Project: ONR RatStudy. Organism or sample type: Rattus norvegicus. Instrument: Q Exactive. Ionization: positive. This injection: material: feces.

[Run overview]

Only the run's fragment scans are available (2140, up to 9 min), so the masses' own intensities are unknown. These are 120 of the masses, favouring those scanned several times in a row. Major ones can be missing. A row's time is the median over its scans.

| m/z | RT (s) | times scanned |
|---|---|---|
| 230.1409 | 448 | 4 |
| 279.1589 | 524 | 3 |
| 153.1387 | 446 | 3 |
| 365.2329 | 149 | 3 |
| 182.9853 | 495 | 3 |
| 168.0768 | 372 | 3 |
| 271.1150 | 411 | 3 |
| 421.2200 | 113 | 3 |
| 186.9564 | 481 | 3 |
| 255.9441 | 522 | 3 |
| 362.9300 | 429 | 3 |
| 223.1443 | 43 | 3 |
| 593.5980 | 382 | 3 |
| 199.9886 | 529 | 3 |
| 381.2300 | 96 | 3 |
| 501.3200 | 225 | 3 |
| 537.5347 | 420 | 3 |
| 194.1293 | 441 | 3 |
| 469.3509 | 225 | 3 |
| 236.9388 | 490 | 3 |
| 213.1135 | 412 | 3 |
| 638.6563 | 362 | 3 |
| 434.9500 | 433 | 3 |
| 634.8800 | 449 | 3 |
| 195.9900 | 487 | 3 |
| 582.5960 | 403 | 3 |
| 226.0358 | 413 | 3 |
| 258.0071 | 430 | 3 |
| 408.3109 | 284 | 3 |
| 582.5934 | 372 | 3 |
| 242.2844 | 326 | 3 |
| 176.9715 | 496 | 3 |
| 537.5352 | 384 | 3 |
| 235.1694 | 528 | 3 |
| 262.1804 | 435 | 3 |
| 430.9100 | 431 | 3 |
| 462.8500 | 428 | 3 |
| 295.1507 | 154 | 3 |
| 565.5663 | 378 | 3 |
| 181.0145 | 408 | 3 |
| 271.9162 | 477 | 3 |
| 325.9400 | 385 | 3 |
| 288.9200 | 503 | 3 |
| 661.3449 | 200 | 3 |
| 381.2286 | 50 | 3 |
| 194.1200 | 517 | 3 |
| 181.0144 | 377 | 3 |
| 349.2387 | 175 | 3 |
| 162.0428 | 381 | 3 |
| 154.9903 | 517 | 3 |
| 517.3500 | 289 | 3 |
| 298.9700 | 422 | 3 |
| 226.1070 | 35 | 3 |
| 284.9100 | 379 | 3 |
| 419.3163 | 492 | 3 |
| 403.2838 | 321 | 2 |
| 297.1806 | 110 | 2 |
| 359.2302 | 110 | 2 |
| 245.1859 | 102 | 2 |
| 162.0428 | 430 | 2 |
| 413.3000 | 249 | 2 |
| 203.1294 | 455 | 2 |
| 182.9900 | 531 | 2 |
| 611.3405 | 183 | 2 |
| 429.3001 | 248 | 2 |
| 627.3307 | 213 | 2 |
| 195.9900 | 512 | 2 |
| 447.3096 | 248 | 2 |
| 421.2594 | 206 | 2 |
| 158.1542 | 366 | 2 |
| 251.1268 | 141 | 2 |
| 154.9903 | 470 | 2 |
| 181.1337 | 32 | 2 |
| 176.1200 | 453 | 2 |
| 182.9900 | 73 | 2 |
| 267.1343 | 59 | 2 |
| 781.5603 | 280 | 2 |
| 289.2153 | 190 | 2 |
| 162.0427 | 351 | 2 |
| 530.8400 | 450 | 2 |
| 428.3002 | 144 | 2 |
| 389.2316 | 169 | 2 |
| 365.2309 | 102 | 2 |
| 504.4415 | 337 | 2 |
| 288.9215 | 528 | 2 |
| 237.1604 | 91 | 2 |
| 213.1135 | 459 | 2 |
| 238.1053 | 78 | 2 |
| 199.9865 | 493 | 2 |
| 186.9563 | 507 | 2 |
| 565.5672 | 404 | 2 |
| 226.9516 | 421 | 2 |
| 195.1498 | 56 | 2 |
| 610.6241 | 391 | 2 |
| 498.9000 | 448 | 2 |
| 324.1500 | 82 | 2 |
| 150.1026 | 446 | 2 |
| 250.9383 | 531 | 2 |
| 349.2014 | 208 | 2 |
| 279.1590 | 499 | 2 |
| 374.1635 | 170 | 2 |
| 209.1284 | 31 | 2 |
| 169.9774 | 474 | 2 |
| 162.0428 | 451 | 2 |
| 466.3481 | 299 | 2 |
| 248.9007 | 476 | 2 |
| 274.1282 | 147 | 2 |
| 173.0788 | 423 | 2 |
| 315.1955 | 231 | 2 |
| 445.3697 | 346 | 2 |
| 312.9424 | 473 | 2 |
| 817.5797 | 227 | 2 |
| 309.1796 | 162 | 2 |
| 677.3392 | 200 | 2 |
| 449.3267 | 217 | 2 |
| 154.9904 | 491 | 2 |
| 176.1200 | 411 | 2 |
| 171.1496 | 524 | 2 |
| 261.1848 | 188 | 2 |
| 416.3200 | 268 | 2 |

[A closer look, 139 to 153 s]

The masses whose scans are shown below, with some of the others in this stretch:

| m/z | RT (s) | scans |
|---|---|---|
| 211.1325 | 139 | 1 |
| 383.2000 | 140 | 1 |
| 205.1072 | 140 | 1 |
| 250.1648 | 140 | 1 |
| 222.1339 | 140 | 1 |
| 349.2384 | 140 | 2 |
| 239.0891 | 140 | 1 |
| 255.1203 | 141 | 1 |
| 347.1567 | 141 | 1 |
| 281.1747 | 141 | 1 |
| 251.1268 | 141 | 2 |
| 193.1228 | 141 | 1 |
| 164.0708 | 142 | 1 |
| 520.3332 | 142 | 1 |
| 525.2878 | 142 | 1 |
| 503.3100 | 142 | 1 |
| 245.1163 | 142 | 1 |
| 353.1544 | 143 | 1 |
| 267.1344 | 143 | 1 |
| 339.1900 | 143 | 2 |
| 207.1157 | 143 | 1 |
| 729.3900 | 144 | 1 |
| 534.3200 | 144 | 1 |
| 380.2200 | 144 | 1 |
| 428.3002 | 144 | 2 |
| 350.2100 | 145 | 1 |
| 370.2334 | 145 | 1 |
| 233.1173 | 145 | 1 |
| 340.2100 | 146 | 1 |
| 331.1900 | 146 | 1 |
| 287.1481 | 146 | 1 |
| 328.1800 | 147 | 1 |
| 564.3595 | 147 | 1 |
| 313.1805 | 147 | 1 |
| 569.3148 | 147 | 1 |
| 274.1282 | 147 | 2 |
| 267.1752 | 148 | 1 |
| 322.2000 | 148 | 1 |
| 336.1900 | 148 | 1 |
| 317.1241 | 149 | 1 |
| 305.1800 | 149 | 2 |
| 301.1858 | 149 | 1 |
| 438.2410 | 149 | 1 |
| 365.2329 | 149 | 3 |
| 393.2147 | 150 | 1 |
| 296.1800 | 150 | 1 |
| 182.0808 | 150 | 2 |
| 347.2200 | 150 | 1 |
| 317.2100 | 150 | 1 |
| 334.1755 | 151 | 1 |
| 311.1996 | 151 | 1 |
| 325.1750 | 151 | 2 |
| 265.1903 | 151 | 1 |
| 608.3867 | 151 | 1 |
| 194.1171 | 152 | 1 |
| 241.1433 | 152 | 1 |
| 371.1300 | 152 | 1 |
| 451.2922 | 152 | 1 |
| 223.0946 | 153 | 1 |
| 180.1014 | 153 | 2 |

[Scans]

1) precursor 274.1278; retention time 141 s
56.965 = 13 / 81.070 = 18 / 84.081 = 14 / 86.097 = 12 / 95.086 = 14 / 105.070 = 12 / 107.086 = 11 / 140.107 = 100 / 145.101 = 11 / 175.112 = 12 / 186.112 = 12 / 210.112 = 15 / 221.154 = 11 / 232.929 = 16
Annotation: Neutral losses: CH2O2 + H2O to 210.112. Fragments with one fitting formula: 105.070 C8H9+, 95.086 C7H11+, 86.097 C5H12N+, 84.081 C5H10N+, 81.070 C6H9+. Candidate ion formulas, none certain: C12H20NO6+ 0.75. The first would be C12H19NO6 as [M+H]+. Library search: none.

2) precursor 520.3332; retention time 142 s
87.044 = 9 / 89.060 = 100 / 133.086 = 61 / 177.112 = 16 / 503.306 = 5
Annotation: Level 2: undecaethylene glycol | C22H46O12 | [M+NH4]+ | OCCOCCOCCOCCOCCOCCOCCOCCOCCOCCOCCO

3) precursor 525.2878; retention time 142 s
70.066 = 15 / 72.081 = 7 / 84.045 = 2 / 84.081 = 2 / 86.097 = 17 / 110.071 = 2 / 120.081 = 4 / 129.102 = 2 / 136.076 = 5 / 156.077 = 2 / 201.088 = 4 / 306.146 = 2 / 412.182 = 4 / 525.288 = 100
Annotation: Comes out with scan 2, and the two masses fit one molecule, C22H46O12, as [M+NH4]+ there and [M+Na]+ here. Without that clue: Fragments with one fitting formula: 120.081 C8H10N+, 86.097 C5H12N+, 84.045 C4H6NO+, 72.081 C4H10N+, 70.066 C4H8N+. No formula scored well. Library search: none.

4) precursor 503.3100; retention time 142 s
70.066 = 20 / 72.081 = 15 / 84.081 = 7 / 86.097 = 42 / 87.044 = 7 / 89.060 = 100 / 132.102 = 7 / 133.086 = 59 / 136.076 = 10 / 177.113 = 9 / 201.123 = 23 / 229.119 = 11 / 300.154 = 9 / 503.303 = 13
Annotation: Elutes with scan 2, and the two masses fit one molecule, C22H46O12, as [M+NH4]+ there and [M+H]+ here. From this scan alone: Fragments with one fitting formula: 89.060 C4H9O2+, 86.097 C5H12N+, 84.081 C5H10N+, 72.081 C4H10N+, 70.066 C4H8N+. No formula scored well. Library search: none.

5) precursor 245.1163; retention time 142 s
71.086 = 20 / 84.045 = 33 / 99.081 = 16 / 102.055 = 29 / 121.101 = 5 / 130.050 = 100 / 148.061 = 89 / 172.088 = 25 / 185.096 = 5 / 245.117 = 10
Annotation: Ion formula probably C15H17O3+. A better scan would help confirm this. Much of the strong signal is not assigned to this ion.

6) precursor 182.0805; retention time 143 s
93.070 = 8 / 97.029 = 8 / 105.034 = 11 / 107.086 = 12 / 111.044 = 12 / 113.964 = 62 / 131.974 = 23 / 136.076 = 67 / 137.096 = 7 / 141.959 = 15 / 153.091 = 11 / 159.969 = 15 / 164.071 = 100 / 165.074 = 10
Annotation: Neutral losses: H2O to 164.071, CH2O2 to 136.076. Ion C9H12NO3+, likely [M+H]+ of C9H11NO3; structure open. Confidence 0.87.

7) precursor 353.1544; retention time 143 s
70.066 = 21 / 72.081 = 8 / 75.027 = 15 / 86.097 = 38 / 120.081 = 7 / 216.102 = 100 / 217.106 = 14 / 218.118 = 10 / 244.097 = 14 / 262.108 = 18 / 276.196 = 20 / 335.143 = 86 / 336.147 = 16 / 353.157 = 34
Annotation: Neutral losses: H2O to 335.143. Fragments with one fitting formula: 120.081 C8H10N+, 86.097 C5H12N+, 72.081 C4H10N+, 70.066 C4H8N+. Candidate ion formulas, none certain: C17H25N2O4S+ 0.13. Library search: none.

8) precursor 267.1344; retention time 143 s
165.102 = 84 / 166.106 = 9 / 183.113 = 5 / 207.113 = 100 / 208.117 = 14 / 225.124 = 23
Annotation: Neutral losses: C2H2O to 225.124, C2H4O2 to 207.113. Ion C13H19N2O4+, likely [M+H]+ of C13H18N2O4; structure open. Confidence 0.89.

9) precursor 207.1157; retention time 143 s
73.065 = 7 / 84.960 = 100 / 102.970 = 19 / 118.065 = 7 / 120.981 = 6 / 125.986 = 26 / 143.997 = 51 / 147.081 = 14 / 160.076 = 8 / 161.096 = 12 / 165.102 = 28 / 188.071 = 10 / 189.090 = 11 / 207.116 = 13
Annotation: No formula scored well. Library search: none.

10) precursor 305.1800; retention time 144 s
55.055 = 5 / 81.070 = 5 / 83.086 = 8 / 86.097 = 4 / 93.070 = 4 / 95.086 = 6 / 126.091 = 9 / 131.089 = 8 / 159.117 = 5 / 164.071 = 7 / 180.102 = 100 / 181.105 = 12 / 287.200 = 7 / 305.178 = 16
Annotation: Fragments with one fitting formula: 95.086 C7H11+, 83.086 C6H11+. Candidate ion formulas, none certain: C12H25N4O5+ 0.32. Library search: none.

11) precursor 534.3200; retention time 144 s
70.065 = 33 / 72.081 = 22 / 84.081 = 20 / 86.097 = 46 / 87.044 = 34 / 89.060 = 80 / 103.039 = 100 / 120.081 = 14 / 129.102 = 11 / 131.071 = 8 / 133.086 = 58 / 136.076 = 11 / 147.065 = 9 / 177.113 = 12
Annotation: Fragments with one fitting formula: 103.039 C4H7O3+, 89.060 C4H9O2+, 87.044 C4H7O2+, 86.097 C5H12N+, 70.065 C4H8N+. Candidate ion formulas, none certain: C26H49NO8P+ 0.55; C28H44N3O7+ 0.08. The first would be C26H48NO8P as [M+H]+. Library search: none.

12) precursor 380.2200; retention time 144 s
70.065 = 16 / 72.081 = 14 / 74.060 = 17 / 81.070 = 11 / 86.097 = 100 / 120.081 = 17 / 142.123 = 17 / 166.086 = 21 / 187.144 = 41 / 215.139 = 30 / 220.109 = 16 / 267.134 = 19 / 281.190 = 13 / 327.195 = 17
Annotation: Ion C19H30N3O5+, likely [M+H]+ of C19H29N3O5; structure open. A better scan would help confirm this. Confidence 0.80.
Ranked candidates for C19H29N3O5 [M+H]+: Ile-Thr-Phe, CCC(C)C(N)C(=O)NC(C(=O)NC(Cc1ccccc1)C(=O)O)C(C)O 0.27; Leu-Thr-Phe, CC(C)CC(N)C(=O)NC(C(=O)NC(Cc1ccccc1)C(=O)O)C(C)O 0.06; not listed 0.67

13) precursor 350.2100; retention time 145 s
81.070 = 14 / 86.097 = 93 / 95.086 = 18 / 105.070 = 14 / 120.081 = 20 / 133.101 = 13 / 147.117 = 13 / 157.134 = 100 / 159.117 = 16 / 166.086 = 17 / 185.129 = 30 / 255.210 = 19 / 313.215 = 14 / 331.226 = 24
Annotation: Ion formula probably C18H28N3O4+. A better scan would help confirm this. Confidence 0.66.

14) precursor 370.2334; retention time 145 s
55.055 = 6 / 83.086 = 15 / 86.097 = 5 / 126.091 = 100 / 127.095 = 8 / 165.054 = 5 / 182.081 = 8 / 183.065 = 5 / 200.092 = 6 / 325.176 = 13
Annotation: Neutral losses: C2H7N to 325.176. Fragments with one fitting formula: 83.086 C6H11+, 55.055 C4H7+. Candidate ion formulas, none certain: C18H32N3O5+ 0.28. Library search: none.

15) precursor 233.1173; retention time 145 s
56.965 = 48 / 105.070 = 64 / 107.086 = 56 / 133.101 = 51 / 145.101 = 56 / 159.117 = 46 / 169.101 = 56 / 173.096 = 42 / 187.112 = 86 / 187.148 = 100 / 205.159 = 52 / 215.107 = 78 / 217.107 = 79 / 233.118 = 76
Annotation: Neutral losses: H2O to 215.107, CH2O2 to 187.112, CH2O2 + H2O to 169.101, C2H2O3 to 159.117. Fragments with one fitting formula: 169.101 C13H13+, 145.101 C11H13+, 133.101 C10H13+, 107.086 C8H11+, 105.070 C8H9+. No formula scored well. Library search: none.

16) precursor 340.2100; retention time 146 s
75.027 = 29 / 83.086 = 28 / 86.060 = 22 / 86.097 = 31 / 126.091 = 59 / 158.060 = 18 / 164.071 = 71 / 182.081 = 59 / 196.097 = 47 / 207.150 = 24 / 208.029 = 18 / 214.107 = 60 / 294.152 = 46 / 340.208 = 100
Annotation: Fragments with one fitting formula: 86.097 C5H12N+, 86.060 C4H8NO+, 83.086 C6H11+. No formula scored well. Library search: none.

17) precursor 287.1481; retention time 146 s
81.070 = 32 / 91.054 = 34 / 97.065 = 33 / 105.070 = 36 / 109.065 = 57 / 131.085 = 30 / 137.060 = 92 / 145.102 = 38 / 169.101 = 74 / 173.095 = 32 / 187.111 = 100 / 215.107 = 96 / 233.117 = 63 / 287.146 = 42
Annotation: Neutral losses: 3 H2O to 233.117. Fragments with one fitting formula: 169.101 C13H13+, 145.102 C11H13+, 105.070 C8H9+, 91.054 C7H7+, 81.070 C6H9+. No formula scored well. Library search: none.

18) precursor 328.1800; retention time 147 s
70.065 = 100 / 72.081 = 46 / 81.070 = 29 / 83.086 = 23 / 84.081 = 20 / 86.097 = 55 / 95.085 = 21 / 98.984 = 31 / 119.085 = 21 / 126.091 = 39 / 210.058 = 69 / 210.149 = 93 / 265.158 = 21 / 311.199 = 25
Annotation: Fragments with one fitting formula: 86.097 C5H12N+, 83.086 C6H11+, 81.070 C6H9+, 72.081 C4H10N+, 70.065 C4H8N+. No formula scored well. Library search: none.

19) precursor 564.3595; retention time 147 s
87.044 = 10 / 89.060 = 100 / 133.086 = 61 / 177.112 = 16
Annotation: [M+NH4]+, C24H50O13, OCCOCCOCCOCCOCCOCCOCCOCCOCCOCCOCCOCCO, dodecaethylene glycol [level 2] Regioisomers cannot be ruled out by MS2.

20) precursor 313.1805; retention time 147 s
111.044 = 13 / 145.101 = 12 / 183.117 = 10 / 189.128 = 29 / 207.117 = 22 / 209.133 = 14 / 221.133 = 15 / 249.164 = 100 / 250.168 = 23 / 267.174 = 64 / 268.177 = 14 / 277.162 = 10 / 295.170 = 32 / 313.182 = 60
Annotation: Ion formula C20H25O3+; adduct and structure open. Confidence 1.00.

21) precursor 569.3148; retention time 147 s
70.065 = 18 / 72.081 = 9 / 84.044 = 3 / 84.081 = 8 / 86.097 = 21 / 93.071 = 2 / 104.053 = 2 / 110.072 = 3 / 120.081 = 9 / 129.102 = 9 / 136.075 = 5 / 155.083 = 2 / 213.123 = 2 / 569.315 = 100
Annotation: Comes out with scan 19, and together they fit one molecule, C24H50O13, as [M+NH4]+ there and [M+Na]+ here. From this scan alone: Fragments with one fitting formula: 120.081 C8H10N+, 86.097 C5H12N+, 84.081 C5H10N+, 72.081 C4H10N+, 70.065 C4H8N+. No formula scored well. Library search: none.

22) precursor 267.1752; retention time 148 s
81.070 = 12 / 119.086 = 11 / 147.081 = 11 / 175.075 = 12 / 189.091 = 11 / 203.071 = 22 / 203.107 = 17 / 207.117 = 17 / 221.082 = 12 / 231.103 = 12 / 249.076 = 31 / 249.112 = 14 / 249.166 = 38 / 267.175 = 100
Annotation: Neutral losses: H2O to 249.166. Fragments with one fitting formula: 119.086 C9H11+, 81.070 C6H9+. No formula scored well. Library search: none.

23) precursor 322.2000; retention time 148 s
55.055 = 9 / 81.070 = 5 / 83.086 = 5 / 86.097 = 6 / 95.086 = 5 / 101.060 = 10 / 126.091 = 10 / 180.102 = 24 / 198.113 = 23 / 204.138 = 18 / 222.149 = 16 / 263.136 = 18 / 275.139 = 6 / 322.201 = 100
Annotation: Ion formula probably C18H28NO4+. Confidence 0.57.

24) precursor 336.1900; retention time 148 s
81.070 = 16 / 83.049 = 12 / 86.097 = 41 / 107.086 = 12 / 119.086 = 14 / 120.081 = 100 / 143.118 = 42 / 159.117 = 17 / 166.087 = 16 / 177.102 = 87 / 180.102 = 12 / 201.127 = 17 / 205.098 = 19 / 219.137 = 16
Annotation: Ion C17H26N3O4+, likely [M+H]+ of C17H25N3O4; structure open. A better scan would help confirm this. Confidence 0.83.
Ranked candidates for C17H25N3O4 [M+H]+: Gly-Leu-Phe, CC(C)CC(NC(=O)CN)C(=O)NC(Cc1ccccc1)C(=O)O 0.24; Gly-Ile-Phe, CCC(C)C(NC(=O)CN)C(=O)NC(Cc1ccccc1)C(=O)O 0.03; not listed 0.73

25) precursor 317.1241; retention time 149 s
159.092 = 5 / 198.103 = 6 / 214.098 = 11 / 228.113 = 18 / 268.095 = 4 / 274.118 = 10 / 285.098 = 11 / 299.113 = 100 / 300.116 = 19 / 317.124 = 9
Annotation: Neutral losses: H2O to 299.113, CH4O to 285.098. Ion C15H17N4O4+, likely [M+H]+ of C15H16N4O4; structure open. Confidence 0.84.

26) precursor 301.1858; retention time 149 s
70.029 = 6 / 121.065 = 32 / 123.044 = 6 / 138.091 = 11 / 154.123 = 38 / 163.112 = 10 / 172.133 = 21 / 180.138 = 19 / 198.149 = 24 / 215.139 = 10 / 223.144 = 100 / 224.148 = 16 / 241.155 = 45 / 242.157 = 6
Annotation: Fragments with one fitting formula: 70.029 C3H4NO+. No formula scored well. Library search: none.

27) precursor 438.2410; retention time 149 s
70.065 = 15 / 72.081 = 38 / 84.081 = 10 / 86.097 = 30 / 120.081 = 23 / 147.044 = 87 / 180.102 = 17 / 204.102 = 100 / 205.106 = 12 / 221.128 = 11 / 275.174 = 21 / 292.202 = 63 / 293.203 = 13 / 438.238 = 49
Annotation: Tentatively Dicoumaroyl Spermidine, O=C(C=Cc1ccc(O)cc1)NCCCCNCCCNC(=O)C=Cc1ccc(O)cc1 or a related isomer (C25H31N3O4, [M+H]+). Confidence 0.61.
Ranked candidates for C25H31N3O4 [M+H]+: Dicoumaroyl Spermidine, O=C(C=Cc1ccc(O)cc1)NCCCCNCCCNC(=O)C=Cc1ccc(O)cc1 0.50; O=C1CC(c2ccc(O)cc2)NCCCN(C(=O)C=Cc2ccc(O)cc2)CCCCN1 0.09; O=C1CC(c2ccc(O)cc2)NCCCCN(C(=O)C=Cc2ccc(O)cc2)CCCN1 (in silico) 0.03; not listed 0.38

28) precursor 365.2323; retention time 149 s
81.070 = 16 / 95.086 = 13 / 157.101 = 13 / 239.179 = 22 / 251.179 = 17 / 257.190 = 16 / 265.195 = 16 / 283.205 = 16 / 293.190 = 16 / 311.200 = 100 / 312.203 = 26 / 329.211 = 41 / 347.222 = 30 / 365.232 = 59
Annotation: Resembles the [M+H]+ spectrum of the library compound (CC(CCC(=O)O)C1CCC2C3C(=O)C(O)C4CC(O)CCC4(C)C3CCC12C, m/z 407.2792); the precursor differs by -C3H6. Likely C21H32O5, observed as [M+H]+. The formula is firmer than the structure.

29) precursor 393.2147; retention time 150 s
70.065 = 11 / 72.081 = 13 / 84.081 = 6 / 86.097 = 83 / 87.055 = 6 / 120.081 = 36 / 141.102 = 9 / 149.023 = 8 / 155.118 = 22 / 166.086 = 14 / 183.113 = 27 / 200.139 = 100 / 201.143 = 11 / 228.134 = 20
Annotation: Tentatively Asn-Ile-Phe, CCC(C)C(NC(=O)C(N)CC(N)=O)C(=O)NC(Cc1ccccc1)C(=O)O or a related isomer (C19H28N4O5, [M+H]+). Confidence 0.52.
Ranked candidates for C19H28N4O5 [M+H]+: Asn-Ile-Phe, CCC(C)C(NC(=O)C(N)CC(N)=O)C(=O)NC(Cc1ccccc1)C(=O)O 0.09; Asn-Leu-Phe, CC(C)CC(NC(=O)C(N)CC(N)=O)C(=O)NC(Cc1ccccc1)C(=O)O 0.08; not listed 0.83

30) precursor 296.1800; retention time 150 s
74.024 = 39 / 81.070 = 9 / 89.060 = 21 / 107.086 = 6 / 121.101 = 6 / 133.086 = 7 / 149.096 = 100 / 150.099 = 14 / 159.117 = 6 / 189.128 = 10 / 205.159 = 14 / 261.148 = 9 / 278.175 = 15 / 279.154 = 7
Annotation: Fragments with one fitting formula: 121.101 C9H13+, 107.086 C8H11+, 89.060 C4H9O2+, 81.070 C6H9+, 74.024 C2H4NO2+. No formula scored well. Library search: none.

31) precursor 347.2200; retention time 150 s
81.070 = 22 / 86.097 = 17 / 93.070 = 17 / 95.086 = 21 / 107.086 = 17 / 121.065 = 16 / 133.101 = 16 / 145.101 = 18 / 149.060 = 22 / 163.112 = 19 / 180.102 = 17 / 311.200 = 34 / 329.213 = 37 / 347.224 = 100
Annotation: Elutes with scan 28, and the two masses fit one molecule, C21H32O5, as [M+H]+ there and [M+H-H2O]+ here. From this scan alone: Neutral losses: 2 H2O to 311.200. Fragments with one fitting formula: 145.101 C11H13+, 95.086 C7H11+, 93.070 C7H9+, 86.097 C5H12N+, 81.070 C6H9+. No formula scored well. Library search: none.

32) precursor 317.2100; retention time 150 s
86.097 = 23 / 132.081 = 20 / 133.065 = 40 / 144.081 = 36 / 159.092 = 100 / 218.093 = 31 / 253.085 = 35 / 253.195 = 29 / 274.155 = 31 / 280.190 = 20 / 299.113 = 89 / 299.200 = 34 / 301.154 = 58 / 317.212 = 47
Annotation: Neutral losses: H2O to 299.200, CH2O2 + H2O to 253.195. Fragments with one fitting formula: 86.097 C5H12N+. No formula scored well. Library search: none.

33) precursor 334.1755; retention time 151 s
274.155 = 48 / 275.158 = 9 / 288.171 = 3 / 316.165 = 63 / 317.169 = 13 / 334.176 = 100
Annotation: Ion C17H24N3O4+, likely [M+H]+ of C17H23N3O4; structure open. Confidence 0.90.

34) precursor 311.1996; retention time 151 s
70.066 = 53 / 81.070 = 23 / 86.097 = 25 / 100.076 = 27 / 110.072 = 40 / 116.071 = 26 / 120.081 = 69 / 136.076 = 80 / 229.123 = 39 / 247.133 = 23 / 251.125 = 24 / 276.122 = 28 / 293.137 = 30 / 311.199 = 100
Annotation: Fragments with one fitting formula: 120.081 C8H10N+, 86.097 C5H12N+, 81.070 C6H9+, 70.066 C4H8N+. No formula scored well. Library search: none.

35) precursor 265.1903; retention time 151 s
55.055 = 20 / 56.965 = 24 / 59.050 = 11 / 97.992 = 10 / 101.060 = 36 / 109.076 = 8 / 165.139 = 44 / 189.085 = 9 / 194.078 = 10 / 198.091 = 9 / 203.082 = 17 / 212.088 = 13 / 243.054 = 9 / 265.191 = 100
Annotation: Fragments with one fitting formula: 165.139 C10H17N2+, 109.076 C6H9N2+, 59.050 C3H7O+, 55.055 C4H7+. No formula scored well. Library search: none.

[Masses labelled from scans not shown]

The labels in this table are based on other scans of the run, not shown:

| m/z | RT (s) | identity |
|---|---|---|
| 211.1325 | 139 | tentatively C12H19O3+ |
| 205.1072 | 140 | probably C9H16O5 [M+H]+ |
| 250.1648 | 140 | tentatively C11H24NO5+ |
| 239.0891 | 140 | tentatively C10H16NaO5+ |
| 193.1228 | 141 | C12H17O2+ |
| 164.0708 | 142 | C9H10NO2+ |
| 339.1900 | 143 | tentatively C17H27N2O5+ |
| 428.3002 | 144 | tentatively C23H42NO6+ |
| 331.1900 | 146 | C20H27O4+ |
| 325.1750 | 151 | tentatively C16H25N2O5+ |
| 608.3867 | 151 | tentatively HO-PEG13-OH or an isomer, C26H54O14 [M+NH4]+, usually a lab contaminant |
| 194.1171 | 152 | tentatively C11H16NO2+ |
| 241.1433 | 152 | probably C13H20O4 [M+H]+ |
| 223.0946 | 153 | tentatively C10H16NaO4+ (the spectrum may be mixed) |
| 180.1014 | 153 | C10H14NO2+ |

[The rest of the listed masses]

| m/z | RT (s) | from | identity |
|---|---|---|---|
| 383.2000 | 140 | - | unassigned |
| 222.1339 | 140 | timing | probably [M+NH4]+ of the molecule that gives 205.1072 (C9H16O5) |
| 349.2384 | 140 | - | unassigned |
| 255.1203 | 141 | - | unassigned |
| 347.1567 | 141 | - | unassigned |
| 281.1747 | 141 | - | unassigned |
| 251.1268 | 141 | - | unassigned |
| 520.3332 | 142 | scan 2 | putatively undecaethylene glycol, C22H46O12 [M+NH4]+, usually a lab contaminant |
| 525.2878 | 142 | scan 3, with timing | probably [M+Na]+ of the molecule that gives 520.3332 (putatively undecaethylene glycol), usually a lab contaminant |
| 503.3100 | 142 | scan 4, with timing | probably [M+H]+ of the molecule that gives 520.3332 (putatively undecaethylene glycol), usually a lab contaminant |
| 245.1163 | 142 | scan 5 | tentatively C15H17O3+ (the spectrum may be mixed) |
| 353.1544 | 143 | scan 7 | unassigned |
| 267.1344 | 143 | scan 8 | probably C13H18N2O4 [M+H]+ |
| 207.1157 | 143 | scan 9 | unassigned |
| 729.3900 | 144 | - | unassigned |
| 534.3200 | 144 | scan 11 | unassigned |
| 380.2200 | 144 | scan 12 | probably C19H29N3O5 [M+H]+ |
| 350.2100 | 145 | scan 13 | tentatively C18H28N3O4+ |
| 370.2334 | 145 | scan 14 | unassigned |
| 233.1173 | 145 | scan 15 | unassigned |
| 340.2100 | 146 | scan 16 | unassigned |
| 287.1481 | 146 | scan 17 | unassigned |
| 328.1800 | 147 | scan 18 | unassigned |
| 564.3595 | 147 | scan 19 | putatively dodecaethylene glycol, C24H50O13 [M+NH4]+, usually a lab contaminant |
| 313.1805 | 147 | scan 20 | C20H25O3+ |
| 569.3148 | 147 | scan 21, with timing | probably [M+Na]+ of the molecule that gives 564.3595 (putatively dodecaethylene glycol), usually a lab contaminant |
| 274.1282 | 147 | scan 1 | unassigned |
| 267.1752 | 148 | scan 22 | unassigned |
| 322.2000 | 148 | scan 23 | tentatively C18H28NO4+ |
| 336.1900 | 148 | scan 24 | probably C17H25N3O4 [M+H]+ |
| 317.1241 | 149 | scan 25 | probably C15H16N4O4 [M+H]+ |
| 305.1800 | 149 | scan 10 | unassigned |
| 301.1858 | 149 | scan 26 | unassigned |
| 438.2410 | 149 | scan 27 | tentatively Dicoumaroyl Spermidine or an isomer, C25H31N3O4 [M+H]+ |
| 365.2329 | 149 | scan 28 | probably C21H32O5 [M+H]+ |
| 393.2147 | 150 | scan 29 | tentatively Asn-Ile-Phe or an isomer, C19H28N4O5 [M+H]+ |
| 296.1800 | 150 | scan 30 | unassigned |
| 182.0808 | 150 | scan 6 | probably C9H11NO3 [M+H]+ |
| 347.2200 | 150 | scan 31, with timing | probably [M+H-H2O]+ of the molecule that gives 365.2329 (C21H32O5) |
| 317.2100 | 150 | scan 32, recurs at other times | unassigned (perhaps background, or a peak's tail) |
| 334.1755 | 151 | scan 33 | probably C17H23N3O4 [M+H]+ |
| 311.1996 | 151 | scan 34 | unassigned |
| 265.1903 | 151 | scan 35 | unassigned |
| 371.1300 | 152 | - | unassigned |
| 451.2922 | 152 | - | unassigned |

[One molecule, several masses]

- At 140 s, 2 masses probably come from one molecule, C9H16O5: 205.1072 [M+H]+ and 222.1339 [M+NH4]+.
- At 142 s, 3 masses probably come from one molecule, putatively undecaethylene glycol (C22H46O12), usually a lab contaminant: 520.3332 [M+NH4]+, 503.3100 [M+H]+ and 525.2878 [M+Na]+.
- At 147 s, 2 masses probably come from one molecule, putatively dodecaethylene glycol (C24H50O13), usually a lab contaminant: 564.3595 [M+NH4]+ and 569.3148 [M+Na]+.
- At 149 s, 2 masses probably come from one molecule, C21H32O5: 365.2329 [M+H]+ and 347.2200 [M+H-H2O]+.